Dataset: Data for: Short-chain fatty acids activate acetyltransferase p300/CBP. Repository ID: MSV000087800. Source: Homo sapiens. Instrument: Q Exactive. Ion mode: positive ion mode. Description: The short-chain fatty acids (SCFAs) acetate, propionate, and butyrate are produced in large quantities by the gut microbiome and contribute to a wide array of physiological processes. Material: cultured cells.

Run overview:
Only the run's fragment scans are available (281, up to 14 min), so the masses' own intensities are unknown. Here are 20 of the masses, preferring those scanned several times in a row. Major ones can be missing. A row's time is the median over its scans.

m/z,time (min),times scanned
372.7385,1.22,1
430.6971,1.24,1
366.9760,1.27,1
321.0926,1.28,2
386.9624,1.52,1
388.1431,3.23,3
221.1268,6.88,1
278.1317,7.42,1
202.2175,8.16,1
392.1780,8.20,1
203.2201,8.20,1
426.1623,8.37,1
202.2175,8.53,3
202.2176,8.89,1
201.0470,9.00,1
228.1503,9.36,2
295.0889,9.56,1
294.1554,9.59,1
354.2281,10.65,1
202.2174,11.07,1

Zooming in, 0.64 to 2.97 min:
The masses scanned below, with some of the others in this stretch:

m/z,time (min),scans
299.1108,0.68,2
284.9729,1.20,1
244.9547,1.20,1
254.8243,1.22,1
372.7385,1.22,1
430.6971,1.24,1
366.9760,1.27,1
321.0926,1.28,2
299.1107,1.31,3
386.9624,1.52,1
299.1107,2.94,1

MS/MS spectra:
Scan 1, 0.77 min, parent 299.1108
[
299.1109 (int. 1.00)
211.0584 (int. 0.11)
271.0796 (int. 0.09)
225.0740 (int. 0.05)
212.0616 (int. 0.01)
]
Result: [M+Na]+ of C12H20O7: Triethyl citrate, CCOC(=O)CC(O)(CC(=O)OCC)C(=O)OCC. (p = 0.93). Likely class: Carboxylic acids and derivatives.
Assigned peaks: 211.0584 C8H12NaO5+ loss of C4H8O2; 225.0740 C9H14NaO5+ loss of C3H6O2; 271.0796 C10H16NaO7+ loss of C2H4; 299.1109 C12H20NaO7+ (precursor)
Structure candidates for C12H20O7 [M+Na]+, most likely first: Triethyl citrate, CCOC(=O)CC(O)(CC(=O)OCC)C(=O)OCC (93%); not listed (7%)

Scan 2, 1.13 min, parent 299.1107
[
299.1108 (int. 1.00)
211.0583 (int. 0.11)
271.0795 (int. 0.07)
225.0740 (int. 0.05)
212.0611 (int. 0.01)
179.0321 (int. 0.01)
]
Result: [M+Na]+ of C12H20O7: Triethyl citrate, CCOC(=O)CC(O)(CC(=O)OCC)C(=O)OCC. (p = 0.93). Likely class: Carboxylic acids and derivatives.
Assigned peaks: 179.0321 C7H8NaO4+; 211.0583 C8H12NaO5+ loss of C4H8O2; 225.0740 C9H14NaO5+ loss of C3H6O2; 271.0795 C10H16NaO7+ loss of C2H4; 299.1108 C12H20NaO7+ (precursor)
Structure candidates for C12H20O7 [M+Na]+, most likely first: Triethyl citrate, CCOC(=O)CC(O)(CC(=O)OCC)C(=O)OCC (93%); not listed (7%)

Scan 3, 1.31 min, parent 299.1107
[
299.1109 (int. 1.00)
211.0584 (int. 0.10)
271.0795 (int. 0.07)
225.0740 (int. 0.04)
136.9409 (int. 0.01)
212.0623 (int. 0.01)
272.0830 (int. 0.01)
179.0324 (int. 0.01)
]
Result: [M+Na]+ of C12H20O7: Triethyl citrate, CCOC(=O)CC(O)(CC(=O)OCC)C(=O)OCC. (p = 0.92). Likely class: Carboxylic acids and derivatives.
Assigned peaks: 179.0324 C7H8NaO4+; 211.0584 C8H12NaO5+ loss of C4H8O2; 225.0740 C9H14NaO5+ loss of C3H6O2; 271.0795 C10H16NaO7+ loss of C2H4; 299.1109 C12H20NaO7+ (precursor)
Structure candidates for C12H20O7 [M+Na]+, most likely first: Triethyl citrate, CCOC(=O)CC(O)(CC(=O)OCC)C(=O)OCC (92%); not listed (8%)

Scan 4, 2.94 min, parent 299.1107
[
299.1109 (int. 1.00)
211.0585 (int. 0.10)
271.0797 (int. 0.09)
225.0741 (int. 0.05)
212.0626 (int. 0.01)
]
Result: [M+Na]+ of C12H20O7: Triethyl citrate, CCOC(=O)CC(O)(CC(=O)OCC)C(=O)OCC. (p = 0.93). Likely class: Carboxylic acids and derivatives.
Assigned peaks: 211.0585 C8H12NaO5+ loss of C4H8O2; 225.0741 C9H14NaO5+ loss of C3H6O2; 271.0797 C10H16NaO7+ loss of C2H4; 299.1109 C12H20NaO7+ (precursor)
Structure candidates for C12H20O7 [M+Na]+, most likely first: Triethyl citrate, CCOC(=O)CC(O)(CC(=O)OCC)C(=O)OCC (93%); not listed (7%)

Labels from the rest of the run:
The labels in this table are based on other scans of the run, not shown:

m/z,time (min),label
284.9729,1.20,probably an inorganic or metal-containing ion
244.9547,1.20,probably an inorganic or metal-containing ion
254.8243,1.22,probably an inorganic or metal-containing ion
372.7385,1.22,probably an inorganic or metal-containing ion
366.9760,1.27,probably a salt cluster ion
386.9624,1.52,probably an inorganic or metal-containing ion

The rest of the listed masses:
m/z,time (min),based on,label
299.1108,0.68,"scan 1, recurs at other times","Triethyl citrate, C12H20O7 [M+Na]+, usually a lab contaminant (perhaps background, or a peak's tail)"
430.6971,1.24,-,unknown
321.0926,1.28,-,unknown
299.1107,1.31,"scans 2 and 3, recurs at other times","Triethyl citrate, C12H20O7 [M+Na]+, usually a lab contaminant (perhaps background, or a peak's tail)"
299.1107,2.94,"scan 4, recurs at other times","Triethyl citrate, C12H20O7 [M+Na]+, usually a lab contaminant (perhaps background, or a peak's tail)"